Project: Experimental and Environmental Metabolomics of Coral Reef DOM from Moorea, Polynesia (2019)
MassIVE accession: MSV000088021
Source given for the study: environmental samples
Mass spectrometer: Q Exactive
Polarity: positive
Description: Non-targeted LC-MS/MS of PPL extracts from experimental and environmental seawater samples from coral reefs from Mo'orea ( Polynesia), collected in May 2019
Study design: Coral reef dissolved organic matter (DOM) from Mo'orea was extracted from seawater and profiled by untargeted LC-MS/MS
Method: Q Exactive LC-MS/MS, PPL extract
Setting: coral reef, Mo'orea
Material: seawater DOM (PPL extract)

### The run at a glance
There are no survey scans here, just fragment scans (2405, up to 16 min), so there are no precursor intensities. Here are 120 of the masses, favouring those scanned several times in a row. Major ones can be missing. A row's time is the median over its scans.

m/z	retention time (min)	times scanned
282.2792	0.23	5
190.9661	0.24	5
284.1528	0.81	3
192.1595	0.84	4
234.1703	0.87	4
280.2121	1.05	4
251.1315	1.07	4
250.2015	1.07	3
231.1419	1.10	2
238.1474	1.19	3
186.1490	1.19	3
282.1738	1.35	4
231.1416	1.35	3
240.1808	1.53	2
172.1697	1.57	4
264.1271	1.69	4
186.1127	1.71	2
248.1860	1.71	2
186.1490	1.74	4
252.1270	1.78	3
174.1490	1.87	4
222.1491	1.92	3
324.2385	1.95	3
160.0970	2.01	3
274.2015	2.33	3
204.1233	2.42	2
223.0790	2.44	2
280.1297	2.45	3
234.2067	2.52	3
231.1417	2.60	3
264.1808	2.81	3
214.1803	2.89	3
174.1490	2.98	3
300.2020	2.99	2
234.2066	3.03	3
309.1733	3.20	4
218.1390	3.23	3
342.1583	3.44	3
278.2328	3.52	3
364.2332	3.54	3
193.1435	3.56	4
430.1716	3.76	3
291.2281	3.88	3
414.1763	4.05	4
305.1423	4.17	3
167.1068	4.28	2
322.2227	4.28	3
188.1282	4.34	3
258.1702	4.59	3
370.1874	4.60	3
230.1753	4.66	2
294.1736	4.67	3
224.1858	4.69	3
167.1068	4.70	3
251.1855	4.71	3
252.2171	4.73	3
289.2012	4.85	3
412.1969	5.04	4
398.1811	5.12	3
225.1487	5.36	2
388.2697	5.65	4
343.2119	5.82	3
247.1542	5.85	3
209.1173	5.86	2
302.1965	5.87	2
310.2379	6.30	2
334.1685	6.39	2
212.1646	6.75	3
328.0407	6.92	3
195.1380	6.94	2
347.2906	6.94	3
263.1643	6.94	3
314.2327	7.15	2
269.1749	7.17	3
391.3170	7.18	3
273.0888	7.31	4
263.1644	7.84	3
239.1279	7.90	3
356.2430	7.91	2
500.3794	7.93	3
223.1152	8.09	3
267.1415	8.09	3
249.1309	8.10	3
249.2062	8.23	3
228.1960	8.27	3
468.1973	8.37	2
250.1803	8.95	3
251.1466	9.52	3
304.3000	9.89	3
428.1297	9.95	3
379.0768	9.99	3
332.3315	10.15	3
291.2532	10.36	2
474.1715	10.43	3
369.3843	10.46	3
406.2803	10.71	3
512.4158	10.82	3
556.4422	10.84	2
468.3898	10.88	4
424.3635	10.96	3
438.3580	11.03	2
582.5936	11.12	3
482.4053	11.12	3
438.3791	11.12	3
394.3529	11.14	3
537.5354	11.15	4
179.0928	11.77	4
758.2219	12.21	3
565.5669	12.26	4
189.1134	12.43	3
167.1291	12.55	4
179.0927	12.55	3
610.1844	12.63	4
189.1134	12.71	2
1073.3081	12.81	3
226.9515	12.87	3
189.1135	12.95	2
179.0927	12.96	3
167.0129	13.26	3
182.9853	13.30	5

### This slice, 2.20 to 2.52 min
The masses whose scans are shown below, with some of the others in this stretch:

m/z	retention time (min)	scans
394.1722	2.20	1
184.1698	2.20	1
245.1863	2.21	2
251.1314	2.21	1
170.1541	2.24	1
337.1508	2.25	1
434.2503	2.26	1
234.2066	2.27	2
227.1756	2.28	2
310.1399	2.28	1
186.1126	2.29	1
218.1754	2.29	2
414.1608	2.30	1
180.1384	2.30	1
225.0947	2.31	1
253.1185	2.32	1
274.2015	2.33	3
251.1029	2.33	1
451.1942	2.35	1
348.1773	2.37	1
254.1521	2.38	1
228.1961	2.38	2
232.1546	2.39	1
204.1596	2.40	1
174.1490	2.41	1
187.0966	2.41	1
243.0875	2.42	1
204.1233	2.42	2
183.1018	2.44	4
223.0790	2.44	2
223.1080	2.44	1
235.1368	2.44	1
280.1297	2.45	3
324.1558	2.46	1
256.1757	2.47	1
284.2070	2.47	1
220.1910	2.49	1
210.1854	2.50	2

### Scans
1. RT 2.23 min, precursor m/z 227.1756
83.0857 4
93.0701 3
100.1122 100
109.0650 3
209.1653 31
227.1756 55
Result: Ion formula C12H23N2O2+; adduct and structure open.
Peak assignments:
- 227.1756 = C12H23N2O2+ precursor
- 209.1653 = C12H21N2O+ loss of H2O
- 100.1122 = C6H14N+ loss of C6H9NO2
- 83.0857 = C6H11+ loss of C6H12N2O2

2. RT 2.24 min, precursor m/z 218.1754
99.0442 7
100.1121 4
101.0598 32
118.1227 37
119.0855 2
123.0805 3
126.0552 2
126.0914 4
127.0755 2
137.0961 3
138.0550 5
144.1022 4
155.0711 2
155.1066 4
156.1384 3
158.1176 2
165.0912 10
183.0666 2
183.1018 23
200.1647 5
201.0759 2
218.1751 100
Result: Ion formula C11H24NO3+; adduct and structure open.
Peak assignments:
- 218.1751 = C11H24NO3+ precursor
- 200.1647 = C11H22NO2+ loss of H2O
- 158.1176 = C8H16NO2+ loss of C3H8O
- 156.1384 = C9H18NO+ loss of C2H6O2
- 155.1066 = C9H15O2+
- 144.1022 = C7H14NO2+ loss of C4H10O
- 137.0961 = C9H13O+
- 123.0805 = C8H11O+
- 119.0855 = C9H11+
- 118.1227 = C6H16NO+ loss of C5H8O2
- 101.0598 = C5H9O2+ loss of C6H15NO
- 100.1121 = C6H14N+ loss of C5H10O3
- 99.0442 = C5H7O2+

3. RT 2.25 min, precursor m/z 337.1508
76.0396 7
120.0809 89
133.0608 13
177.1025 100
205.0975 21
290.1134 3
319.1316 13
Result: Tentatively NCC(=O)NC(Cc1ccccc1)C(=O)NCC(=O)NCC(=O)O or a related isomer (C15H20N4O5, [M+H]+). Class: Polypeptides.
Peak assignments:
- 205.0975 = C11H13N2O2+ loss of C4H8N2O3
- 177.1025 = C10H13N2O+ loss of C5H8N2O4
- 133.0608 = C4H9N2O3+
- 120.0809 = C8H10N+
- 76.0396 = C2H6NO2+

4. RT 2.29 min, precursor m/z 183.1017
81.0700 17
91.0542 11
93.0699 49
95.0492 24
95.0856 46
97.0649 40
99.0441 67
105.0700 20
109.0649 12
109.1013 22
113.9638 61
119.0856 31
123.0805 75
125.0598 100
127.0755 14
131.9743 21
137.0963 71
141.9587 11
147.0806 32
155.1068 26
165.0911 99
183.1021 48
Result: Ion formula C10H15O3+; adduct and structure open.
Peak assignments:
- 183.1021 = C10H15O3+ precursor
- 165.0911 = C10H13O2+ loss of H2O
- 155.1068 = C9H15O2+ loss of CO
- 147.0806 = C10H11O+ loss of 2 H2O
- 137.0963 = C9H13O+ loss of CH2O2
- 127.0755 = C7H11O2+ loss of C3H4O
- 125.0598 = C7H9O2+ loss of C3H6O
- 123.0805 = C8H11O+ loss of C2H4O2
- 119.0856 = C9H11+ loss of CH2O2 + H2O
- 109.1013 = C8H13+ loss of C2H2O3
- 109.0649 = C7H9O+ loss of C3H6O2
- 105.0700 = C8H9+ loss of C2H6O3
- 99.0441 = C5H7O2+ loss of C5H8O
- 97.0649 = C6H9O+ loss of C4H6O2
- 95.0856 = C7H11+ loss of C3H4O3
- 95.0492 = C6H7O+ loss of C4H8O2
- 93.0699 = C7H9+ loss of C3H6O3
- 91.0542 = C7H7+ loss of C3H8O3
- 81.0700 = C6H9+ loss of C4H6O3

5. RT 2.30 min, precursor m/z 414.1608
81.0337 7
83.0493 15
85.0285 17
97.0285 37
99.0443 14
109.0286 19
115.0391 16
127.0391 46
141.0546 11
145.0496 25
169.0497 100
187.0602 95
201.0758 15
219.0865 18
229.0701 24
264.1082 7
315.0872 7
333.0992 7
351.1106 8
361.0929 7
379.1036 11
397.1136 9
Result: Tentative composition C15H28NO12+.
Peak assignments:
- 264.1082 = C10H18NO7+ loss of C5H10O5
- 219.0865 = C9H15O6+ loss of C6H13NO6
- 201.0758 = C9H13O5+
- 187.0602 = C8H11O5+
- 169.0497 = C8H9O4+
- 145.0496 = C6H9O4+
- 141.0546 = C7H9O3+
- 127.0391 = C6H7O3+
- 115.0391 = C5H7O3+
- 109.0286 = C6H5O2+
- 99.0443 = C5H7O2+
- 97.0285 = C5H5O2+
- 85.0285 = C4H5O2+
- 83.0493 = C5H7O+
- 81.0337 = C5H5O+

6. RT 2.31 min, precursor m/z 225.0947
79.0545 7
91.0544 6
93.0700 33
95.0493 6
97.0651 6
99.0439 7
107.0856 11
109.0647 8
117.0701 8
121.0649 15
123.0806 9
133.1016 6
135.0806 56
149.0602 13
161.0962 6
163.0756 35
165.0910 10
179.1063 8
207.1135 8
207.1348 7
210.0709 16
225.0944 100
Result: Tentative composition C12H17O2S+.
Peak assignments:
- 225.0944 = C12H17O2S+ precursor
- 210.0709 = C11H14O2S+•
- 179.1063 = C11H15O2+ loss of CH2S
- 165.0910 = C10H13O2+ loss of C2H4S
- 163.0756 = C10H11O2+ loss of C2H6S
- 161.0962 = C11H13O+ loss of CH4OS
- 149.0602 = C9H9O2+ loss of C3H8S
- 135.0806 = C9H11O+ loss of C3H6OS
- 133.1016 = C10H13+ loss of C2H4O2S
- 123.0806 = C8H11O+ loss of C4H6OS
- 121.0649 = C8H9O+ loss of C4H8OS
- 117.0701 = C9H9+ loss of C3H8O2S
- 109.0647 = C7H9O+ loss of C5H8OS
- 107.0856 = C8H11+ loss of C4H6O2S
- 99.0439 = C5H7O2+ loss of C7H10S
- 97.0651 = C6H9O+ loss of C6H8OS
- 95.0493 = C6H7O+ loss of C6H10OS
- 93.0700 = C7H9+ loss of C5H8O2S
- 91.0544 = C7H7+ loss of C5H10O2S
- 79.0545 = C6H7+ loss of C6H10O2S

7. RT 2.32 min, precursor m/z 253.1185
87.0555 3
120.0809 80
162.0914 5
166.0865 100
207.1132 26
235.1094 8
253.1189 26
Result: [M+H]+ of C12H16N2O4: Ser-phe, NC(CO)C(=O)NC(Cc1ccccc1)C(=O)O, or an isomer much like it. Class: Carboxylic acids and derivatives.
Peak assignments:
- 253.1189 = C12H17N2O4+ precursor
- 207.1132 = C11H15N2O2+ loss of CH2O2
- 166.0865 = C9H12NO2+ loss of C3H5NO2
- 162.0914 = C10H12NO+ loss of C2H5NO3
- 120.0809 = C8H10N+ loss of C4H7NO4

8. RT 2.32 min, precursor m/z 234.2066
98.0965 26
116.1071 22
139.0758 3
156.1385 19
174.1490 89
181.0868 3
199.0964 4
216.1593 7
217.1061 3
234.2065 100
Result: Ion formula C12H28NO3+; adduct and structure open. Class: Organooxygen compounds.
Peak assignments:
- 234.2065 = C12H28NO3+ precursor
- 174.1490 = C9H20NO2+ loss of C3H8O
- 156.1385 = C9H18NO+
- 116.1071 = C6H14NO+ loss of C6H14O2
- 98.0965 = C6H12N+

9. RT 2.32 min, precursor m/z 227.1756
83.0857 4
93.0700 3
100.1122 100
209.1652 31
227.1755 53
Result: Ion formula C12H23N2O2+; adduct and structure open.
Peak assignments:
- 227.1755 = C12H23N2O2+ precursor
- 209.1652 = C12H21N2O+ loss of H2O
- 100.1122 = C6H14N+ loss of C6H9NO2
- 83.0857 = C6H11+ loss of C6H12N2O2

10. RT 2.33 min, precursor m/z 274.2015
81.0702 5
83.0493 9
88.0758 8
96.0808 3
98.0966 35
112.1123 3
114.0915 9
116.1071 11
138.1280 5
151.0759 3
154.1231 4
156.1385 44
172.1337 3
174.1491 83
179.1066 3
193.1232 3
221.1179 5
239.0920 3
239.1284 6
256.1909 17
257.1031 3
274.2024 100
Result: Likely formula C14H27NO4 ([M+H]+, ion C14H28NO4+).
Peak assignments:
- 274.2024 = C14H28NO4+ precursor
- 256.1909 = C14H26NO3+ loss of H2O
- 174.1491 = C9H20NO2+ loss of C5H8O2
- 156.1385 = C9H18NO+ loss of C5H10O3
- 154.1231 = C9H16NO+ loss of C5H12O3
- 138.1280 = C9H16N+ loss of C5H12O4
- 116.1071 = C6H14NO+ loss of C8H14O3
- 114.0915 = C6H12NO+ loss of C8H16O3
- 98.0966 = C6H12N+ loss of C8H16O4
- 88.0758 = C4H10NO+ loss of C10H18O3
- 83.0493 = C5H7O+ loss of C9H21NO3
- 81.0702 = C6H9+ loss of C8H19NO4

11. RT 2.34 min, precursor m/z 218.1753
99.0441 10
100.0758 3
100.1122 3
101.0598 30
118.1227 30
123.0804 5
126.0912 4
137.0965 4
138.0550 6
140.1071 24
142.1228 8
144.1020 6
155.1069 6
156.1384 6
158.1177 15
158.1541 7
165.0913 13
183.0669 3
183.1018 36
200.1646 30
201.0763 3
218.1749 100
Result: Ion formula C11H24NO3+; adduct and structure open.
Peak assignments:
- 218.1749 = C11H24NO3+ precursor
- 200.1646 = C11H22NO2+ loss of H2O
- 158.1541 = C9H20NO+ loss of C2H4O2
- 158.1177 = C8H16NO2+ loss of C3H8O
- 156.1384 = C9H18NO+ loss of C2H6O2
- 155.1069 = C9H15O2+
- 144.1020 = C7H14NO2+ loss of C4H10O
- 142.1228 = C8H16NO+ loss of C3H8O2
- 140.1071 = C8H14NO+
- 137.0965 = C9H13O+
- 123.0804 = C8H11O+
- 118.1227 = C6H16NO+ loss of C5H8O2
- 101.0598 = C5H9O2+ loss of C6H15NO
- 100.1122 = C6H14N+ loss of C5H10O3
- 100.0758 = C5H10NO+ loss of C6H14O2
- 99.0441 = C5H7O2+

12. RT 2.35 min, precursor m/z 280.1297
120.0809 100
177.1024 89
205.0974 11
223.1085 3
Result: Likely formula C13H17N3O4 ([M+H]+, ion C13H18N3O4+). Class: Carboxylic acids and derivatives.
Possible structures for C13H17N3O4 [M+H]+ (probability):
- Gly-Phe-Gly, NCC(=O)NC(Cc1ccccc1)C(=O)NCC(=O)O: 16%
- Gly-Gly-Phe, NCC(=O)NCC(=O)NC(Cc1ccccc1)C(=O)O: 7%
- Phe-Gly-Gly, NC(Cc1ccccc1)C(=O)NCC(=O)NCC(=O)O: 6%
- none of these: 71%
Peak assignments:
- 205.0974 = C11H13N2O2+ loss of C2H5NO2
- 177.1024 = C10H13N2O+ loss of C3H5NO3
- 120.0809 = C8H10N+ loss of C5H8N2O4

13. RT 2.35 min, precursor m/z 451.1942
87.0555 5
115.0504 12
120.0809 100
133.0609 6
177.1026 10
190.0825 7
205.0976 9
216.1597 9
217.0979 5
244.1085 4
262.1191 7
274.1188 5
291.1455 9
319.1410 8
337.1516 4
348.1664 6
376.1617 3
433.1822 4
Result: Likely formula C19H26N6O7 ([M+H]+, ion C19H27N6O7+). Class: Polypeptides.
Possible structures for C19H26N6O7 [M+H]+ (probability):
- NCC(=O)NCC(=O)NCC(=O)NC(Cc1ccccc1)C(=O)NCC(=O)NCC(=O)O: 14%
- NC(Cc1ccccc1)C(=O)NCC(=O)NCC(=O)NCC(=O)NCC(=O)NCC(=O)O: 4%
- none of these: 82%
Peak assignments:
- 433.1822 = C19H25N6O6+ loss of H2O
- 348.1664 = C16H22N5O4+ loss of C3H5NO3
- 319.1410 = C15H19N4O4+ loss of C4H8N2O3
- 291.1455 = C14H19N4O3+ loss of C5H8N2O4
- 274.1188 = C14H16N3O3+ loss of C5H11N3O4
- 262.1191 = C13H16N3O3+ loss of C6H11N3O4
- 217.0979 = C12H13N2O2+
- 216.1597 = C11H22NO3+
- 205.0976 = C11H13N2O2+
- 190.0825 = C6H12N3O4+
- 177.1026 = C10H13N2O+
- 133.0609 = C4H9N2O3+
- 120.0809 = C8H10N+
- 115.0504 = C4H7N2O2+
- 87.0555 = C3H7N2O+

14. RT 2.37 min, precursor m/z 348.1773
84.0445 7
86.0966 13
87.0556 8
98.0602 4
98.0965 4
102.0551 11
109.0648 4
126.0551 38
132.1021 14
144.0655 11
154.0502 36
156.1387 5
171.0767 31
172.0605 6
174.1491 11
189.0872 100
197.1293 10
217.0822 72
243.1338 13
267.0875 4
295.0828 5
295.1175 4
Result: Small ions: 174.1491 C9H20NO2+, 172.0605 C7H10NO4+, 171.0767 C7H11N2O3+, 154.0502 C7H8NO3+, 144.0655 C6H10NO3+, 132.1021 C6H14NO2+, 126.0551 C6H8NO2+, 102.0551 C4H8NO2+, 87.0556 C3H7N2O+, 86.0966 C5H12N+, 84.0445 C4H6NO+.

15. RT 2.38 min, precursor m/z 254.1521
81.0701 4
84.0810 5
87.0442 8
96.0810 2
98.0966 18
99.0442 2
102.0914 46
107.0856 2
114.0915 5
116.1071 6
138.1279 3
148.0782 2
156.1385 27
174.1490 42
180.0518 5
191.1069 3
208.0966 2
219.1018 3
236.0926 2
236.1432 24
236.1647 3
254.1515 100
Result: Candidate ion formulas, none certain: C10H25NO4P+ 0.77. If right, neutral C10H24NO4P, [M+H]+. Under C10H25NO4P+: peaks explained: 156.1385 C9H18NO+, 138.1279 C9H16N+, 116.1071 C6H14NO+, 114.0915 C6H12NO+, 107.0856 C8H11+, 102.0914 C5H12NO+, 98.0966 C6H12N+, 96.0810 C6H10N+, 84.0810 C5H10N+, 81.0701 C6H9+.

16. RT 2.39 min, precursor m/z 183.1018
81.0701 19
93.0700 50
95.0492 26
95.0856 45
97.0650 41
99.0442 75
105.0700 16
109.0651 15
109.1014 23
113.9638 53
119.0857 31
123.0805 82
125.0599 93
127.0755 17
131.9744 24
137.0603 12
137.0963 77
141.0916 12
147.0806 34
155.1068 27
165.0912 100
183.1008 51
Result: Ion formula C10H15O3+; adduct and structure open.
Peak assignments:
- 183.1008 = C10H15O3+ precursor
- 165.0912 = C10H13O2+ loss of H2O
- 155.1068 = C9H15O2+ loss of CO
- 147.0806 = C10H11O+ loss of 2 H2O
- 141.0916 = C8H13O2+ loss of C2H2O
- 137.0963 = C9H13O+ loss of CH2O2
- 137.0603 = C8H9O2+ loss of C2H6O
- 127.0755 = C7H11O2+ loss of C3H4O
- 125.0599 = C7H9O2+ loss of C3H6O
- 123.0805 = C8H11O+ loss of C2H4O2
- 119.0857 = C9H11+ loss of CH2O2 + H2O
- 109.1014 = C8H13+ loss of C2H2O3
- 109.0651 = C7H9O+ loss of C3H6O2
- 105.0700 = C8H9+ loss of C2H6O3
- 99.0442 = C5H7O2+ loss of C5H8O
- 97.0650 = C6H9O+ loss of C4H6O2
- 95.0856 = C7H11+ loss of C3H4O3
- 95.0492 = C6H7O+ loss of C4H8O2
- 93.0700 = C7H9+ loss of C3H6O3
- 81.0701 = C6H9+ loss of C4H6O3

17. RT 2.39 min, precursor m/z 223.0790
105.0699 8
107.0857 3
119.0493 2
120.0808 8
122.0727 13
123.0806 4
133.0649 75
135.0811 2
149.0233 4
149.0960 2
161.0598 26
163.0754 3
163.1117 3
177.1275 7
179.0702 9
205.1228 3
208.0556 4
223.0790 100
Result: Candidate ion formulas, none certain: C12H15O2S+ 0.86. Under C12H15O2S+: fragment formulas: 163.1117 C11H15O+, 161.0598 C10H9O2+, 133.0649 C9H9O+, 123.0806 C8H11O+, 107.0857 C8H11+, 105.0699 C8H9+.

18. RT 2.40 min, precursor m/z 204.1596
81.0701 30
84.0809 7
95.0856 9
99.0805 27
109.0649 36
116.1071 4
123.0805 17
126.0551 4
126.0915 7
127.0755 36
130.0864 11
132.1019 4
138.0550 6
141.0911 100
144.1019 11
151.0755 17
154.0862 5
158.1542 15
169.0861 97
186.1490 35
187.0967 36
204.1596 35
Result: Ion formula C10H22NO3+; adduct and structure open.
Peak assignments:
- 204.1596 = C10H22NO3+ precursor
- 186.1490 = C10H20NO2+ loss of H2O
- 158.1542 = C9H20NO+ loss of CH2O2
- 144.1019 = C7H14NO2+ loss of C3H8O
- 141.0911 = C8H13O2+
- 132.1019 = C6H14NO2+ loss of C4H8O
- 130.0864 = C6H12NO2+ loss of C4H10O
- 127.0755 = C7H11O2+
- 126.0915 = C7H12NO+
- 123.0805 = C8H11O+
- 116.1071 = C6H14NO+ loss of C4H8O2
- 109.0649 = C7H9O+
- 99.0805 = C6H11O+ loss of C4H11NO2
- 95.0856 = C7H11+
- 84.0809 = C5H10N+ loss of C5H12O3
- 81.0701 = C6H9+

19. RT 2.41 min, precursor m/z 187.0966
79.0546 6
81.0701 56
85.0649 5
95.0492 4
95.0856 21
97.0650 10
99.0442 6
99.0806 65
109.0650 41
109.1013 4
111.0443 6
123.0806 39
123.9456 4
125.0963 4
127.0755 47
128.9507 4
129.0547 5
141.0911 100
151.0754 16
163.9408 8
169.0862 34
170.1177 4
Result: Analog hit: Hydroxyphenyllactic acid | O=C(O)C(O)Cc1ccc(O)cc1 | [M+H]+ | delta +4.0313 | +H4. That gives C9H14O4 ([M+H]+). The scaffold is a hypothesis.
Peak assignments:
- 169.0862 = C9H13O3+ loss of H2O
- 151.0754 = C9H11O2+ loss of 2 H2O
- 141.0911 = C8H13O2+ loss of CH2O2
- 127.0755 = C7H11O2+ loss of C2H4O2
- 123.0806 = C8H11O+ loss of CH2O2 + H2O
- 109.1013 = C8H13+ loss of CH2O4
- 109.0650 = C7H9O+ loss of C2H6O3
- 99.0806 = C6H11O+ loss of C3H4O3
- 97.0650 = C6H9O+ loss of C3H6O3
- 95.0856 = C7H11+ loss of C2H4O4
- 95.0492 = C6H7O+ loss of C3H8O3
- 81.0701 = C6H9+ loss of C3H6O4
- 79.0546 = C6H7+ loss of C3H8O4

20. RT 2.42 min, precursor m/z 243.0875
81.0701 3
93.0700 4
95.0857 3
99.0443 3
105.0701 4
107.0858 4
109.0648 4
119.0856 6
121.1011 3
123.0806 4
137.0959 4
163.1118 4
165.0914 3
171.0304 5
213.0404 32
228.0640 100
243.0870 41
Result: Likely formula C11H14O6 ([M+H]+, ion C11H15O6+).
Peak assignments:
- 243.0870 = C11H15O6+ precursor
- 228.0640 = C10H12O6+•
- 213.0404 = C9H9O6+ loss of C2H6
- 137.0959 = C9H13O+ loss of C2H2O5
- 123.0806 = C8H11O+ loss of C3H4O5
- 119.0856 = C9H11+ loss of C2H4O6

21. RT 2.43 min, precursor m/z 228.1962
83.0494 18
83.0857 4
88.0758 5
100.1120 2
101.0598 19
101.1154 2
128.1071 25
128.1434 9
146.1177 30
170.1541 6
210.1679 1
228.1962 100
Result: Ion formula C13H26NO2+; adduct and structure open.
Peak assignments:
- 228.1962 = C13H26NO2+ precursor
- 170.1541 = C10H20NO+ loss of C3H6O
- 146.1177 = C7H16NO2+ loss of C6H10
- 128.1434 = C8H18N+ loss of C5H8O2
- 128.1071 = C7H14NO+ loss of C6H12O
- 101.0598 = C5H9O2+ loss of C8H17N
- 100.1120 = C6H14N+ loss of C7H12O2
- 88.0758 = C4H10NO+ loss of C9H16O
- 83.0857 = C6H11+ loss of C7H15NO2
- 83.0494 = C5H7O+ loss of C8H19NO

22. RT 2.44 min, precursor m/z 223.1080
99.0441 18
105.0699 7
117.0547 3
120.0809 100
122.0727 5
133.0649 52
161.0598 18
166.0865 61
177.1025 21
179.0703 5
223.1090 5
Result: Tentatively Glycyl-phenylalanine, NCC(=O)NC(Cc1ccccc1)C(=O)O or a related isomer (C11H14N2O3, [M+H]+). Class: Carboxylic acids and derivatives.
Possible structures for C11H14N2O3 [M+H]+ (probability):
- Glycyl-phenylalanine, NCC(=O)NC(Cc1ccccc1)C(=O)O: 39%
- none of these: 61%
Peak assignments:
- 223.1090 = C11H15N2O3+ precursor
- 179.0703 = C10H11O3+ loss of CH4N2
- 177.1025 = C10H13N2O+ loss of CH2O2
- 166.0865 = C9H12NO2+ loss of C2H3NO
- 161.0598 = C10H9O2+ loss of CH6N2O
- 133.0649 = C9H9O+ loss of C2H6N2O2
- 120.0809 = C8H10N+ loss of C3H5NO3
- 105.0699 = C8H9+ loss of C3H6N2O3
- 99.0441 = C5H7O2+ loss of C6H8N2O

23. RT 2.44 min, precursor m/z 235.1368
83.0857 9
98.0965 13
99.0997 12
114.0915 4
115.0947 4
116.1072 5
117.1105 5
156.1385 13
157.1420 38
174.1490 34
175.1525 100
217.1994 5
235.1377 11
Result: Ion formula C10H20NO5+; adduct and structure open. The selected precursor is its M+1 isotope peak.

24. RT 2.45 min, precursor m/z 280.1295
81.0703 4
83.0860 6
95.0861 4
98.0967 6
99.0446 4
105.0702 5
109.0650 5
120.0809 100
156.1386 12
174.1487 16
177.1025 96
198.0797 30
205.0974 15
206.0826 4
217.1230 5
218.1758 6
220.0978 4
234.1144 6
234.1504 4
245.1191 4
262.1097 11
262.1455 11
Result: Likely formula C13H17N3O4 ([M+H]+, ion C13H18N3O4+).
Possible structures for C13H17N3O4 [M+H]+ (probability):
- Phe-Gly-Gly, NC(Cc1ccccc1)C(=O)NCC(=O)NCC(=O)O: 29%
- Gly-Phe-Gly, NCC(=O)NC(Cc1ccccc1)C(=O)NCC(=O)O: 4%
- Gly-Gly-Phe, NCC(=O)NCC(=O)NC(Cc1ccccc1)C(=O)O: 3%
- none of these: 64%
Peak assignments:
- 220.0978 = C12H14NO3+ loss of CH4N2O
- 205.0974 = C11H13N2O2+ loss of C2H5NO2
- 198.0797 = C12H10N2O+•
- 177.1025 = C10H13N2O+ loss of C3H5NO3
- 120.0809 = C8H10N+ loss of C5H8N2O4
- 109.0650 = C7H9O+ loss of C6H9N3O3
- 105.0702 = C8H9+ loss of C5H9N3O4
- 99.0446 = C5H7O2+ loss of C8H11N3O2
- 98.0967 = C6H12N+ loss of C7H6N2O4
- 95.0861 = C7H11+ loss of C6H7N3O4
- 83.0860 = C6H11+ loss of C7H7N3O4
- 81.0703 = C6H9+ loss of C7H9N3O4

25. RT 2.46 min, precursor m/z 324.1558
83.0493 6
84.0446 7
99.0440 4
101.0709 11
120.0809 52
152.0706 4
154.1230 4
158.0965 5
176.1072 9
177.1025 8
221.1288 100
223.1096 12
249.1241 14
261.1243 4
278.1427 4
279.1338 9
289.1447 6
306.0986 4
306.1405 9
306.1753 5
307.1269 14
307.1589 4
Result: Ion formula C15H22N3O5+; adduct and structure open.
Peak assignments:
- 279.1338 = C14H19N2O4+ loss of CH3NO
- 261.1243 = C14H17N2O3+ loss of CH5NO2
- 249.1241 = C13H17N2O3+ loss of C2H5NO2
- 221.1288 = C12H17N2O2+ loss of C3H5NO3
- 177.1025 = C10H13N2O+ loss of C5H9NO4
- 176.1072 = C11H14NO+ loss of C4H8N2O4
- 158.0965 = C11H12N+ loss of C4H10N2O5
- 152.0706 = C8H10NO2+ loss of C7H12N2O3
- 120.0809 = C8H10N+
- 101.0709 = C4H9N2O+
- 99.0440 = C5H7O2+
- 84.0446 = C4H6NO+
- 83.0493 = C5H7O+

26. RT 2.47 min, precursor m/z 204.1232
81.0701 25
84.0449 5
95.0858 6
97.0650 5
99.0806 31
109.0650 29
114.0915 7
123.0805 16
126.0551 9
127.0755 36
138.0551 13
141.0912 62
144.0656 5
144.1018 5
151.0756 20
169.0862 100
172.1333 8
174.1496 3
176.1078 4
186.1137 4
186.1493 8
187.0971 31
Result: Comes out with scan 19, and the two masses fit one molecule, C9H14O4, as [M+H]+ there and [M+NH4]+ here. So this ion is probably C9H18NO4+.
Peak assignments:
- 187.0971 = C9H15O4+ loss of NH3
- 169.0862 = C9H13O3+ loss of H2O + NH3
- 151.0756 = C9H11O2+ loss of 2 H2O + NH3
- 141.0912 = C8H13O2+ loss of CH5NO2
- 127.0755 = C7H11O2+ loss of C2H7NO2
- 123.0805 = C8H11O+
- 109.0650 = C7H9O+
- 99.0806 = C6H11O+ loss of C3H7NO3
- 97.0650 = C6H9O+ loss of C3H9NO3
- 95.0858 = C7H11+ loss of C2H7NO4
- 81.0701 = C6H9+ loss of C3H9NO4

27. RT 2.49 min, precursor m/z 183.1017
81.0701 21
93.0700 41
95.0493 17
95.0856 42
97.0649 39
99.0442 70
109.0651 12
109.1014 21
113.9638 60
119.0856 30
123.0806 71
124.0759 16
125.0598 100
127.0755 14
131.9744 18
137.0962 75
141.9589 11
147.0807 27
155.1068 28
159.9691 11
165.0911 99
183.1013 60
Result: Ion formula C10H15O3+; adduct and structure open.
Peak assignments:
- 183.1013 = C10H15O3+ precursor
- 165.0911 = C10H13O2+ loss of H2O
- 155.1068 = C9H15O2+ loss of CO
- 147.0807 = C10H11O+ loss of 2 H2O
- 137.0962 = C9H13O+ loss of CH2O2
- 127.0755 = C7H11O2+ loss of C3H4O
- 125.0598 = C7H9O2+ loss of C3H6O
- 123.0806 = C8H11O+ loss of C2H4O2
- 119.0856 = C9H11+ loss of CH2O2 + H2O
- 109.1014 = C8H13+ loss of C2H2O3
- 109.0651 = C7H9O+ loss of C3H6O2
- 99.0442 = C5H7O2+ loss of C5H8O
- 97.0649 = C6H9O+ loss of C4H6O2
- 95.0856 = C7H11+ loss of C3H4O3
- 95.0493 = C6H7O+ loss of C4H8O2
- 93.0700 = C7H9+ loss of C3H6O3
- 81.0701 = C6H9+ loss of C4H6O3

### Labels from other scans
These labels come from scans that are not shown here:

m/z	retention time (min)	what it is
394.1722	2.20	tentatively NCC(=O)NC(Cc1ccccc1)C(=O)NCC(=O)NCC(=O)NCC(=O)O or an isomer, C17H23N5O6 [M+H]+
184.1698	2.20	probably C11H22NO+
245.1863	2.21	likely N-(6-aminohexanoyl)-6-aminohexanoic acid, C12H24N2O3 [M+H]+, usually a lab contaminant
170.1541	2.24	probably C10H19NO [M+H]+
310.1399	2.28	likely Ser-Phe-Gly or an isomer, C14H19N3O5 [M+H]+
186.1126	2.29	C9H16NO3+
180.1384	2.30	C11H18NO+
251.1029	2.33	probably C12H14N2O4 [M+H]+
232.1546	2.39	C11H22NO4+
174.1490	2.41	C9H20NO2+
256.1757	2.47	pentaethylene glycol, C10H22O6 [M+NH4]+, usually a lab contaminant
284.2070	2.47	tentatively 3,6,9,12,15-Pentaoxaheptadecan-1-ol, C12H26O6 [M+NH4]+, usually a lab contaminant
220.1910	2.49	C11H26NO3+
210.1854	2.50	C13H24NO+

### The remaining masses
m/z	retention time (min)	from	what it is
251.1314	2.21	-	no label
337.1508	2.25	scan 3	tentatively NCC(=O)NC(Cc1ccccc1)C(=O)NCC(=O)NCC(=O)O or an isomer, C15H20N4O5 [M+H]+
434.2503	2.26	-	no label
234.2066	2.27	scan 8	C12H28NO3+
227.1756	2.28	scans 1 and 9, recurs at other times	C12H23N2O2+ (perhaps background, or a peak's tail)
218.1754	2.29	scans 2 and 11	C11H24NO3+
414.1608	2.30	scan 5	tentatively C15H28NO12+
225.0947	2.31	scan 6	tentatively C12H17O2S+
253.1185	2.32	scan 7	Ser-phe or an isomer, C12H16N2O4 [M+H]+
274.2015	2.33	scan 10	probably C14H27NO4 [M+H]+
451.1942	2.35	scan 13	probably C19H26N6O7 [M+H]+
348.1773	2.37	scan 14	no label
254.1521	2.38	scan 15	no label
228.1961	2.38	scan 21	C13H26NO2+
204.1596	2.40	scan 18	C10H22NO3+
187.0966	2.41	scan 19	probably C9H14O4 [M+H]+
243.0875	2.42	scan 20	probably C11H14O6 [M+H]+
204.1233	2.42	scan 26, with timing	probably [M+NH4]+ of the molecule that gives 187.0966 (C9H14O4)
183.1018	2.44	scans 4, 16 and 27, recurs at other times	C10H15O3+ (perhaps background, or a peak's tail)
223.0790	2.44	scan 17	no label
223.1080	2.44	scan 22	tentatively Glycyl-phenylalanine or an isomer, C11H14N2O3 [M+H]+
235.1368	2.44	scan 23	perhaps an isotope peak of C10H20NO5+
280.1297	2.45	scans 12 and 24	probably C13H17N3O4 [M+H]+
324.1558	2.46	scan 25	C15H22N3O5+

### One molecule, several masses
- At 2.41 min, 2 masses probably come from one molecule, C9H14O4: 187.0966 [M+H]+ and 204.1233 [M+NH4]+.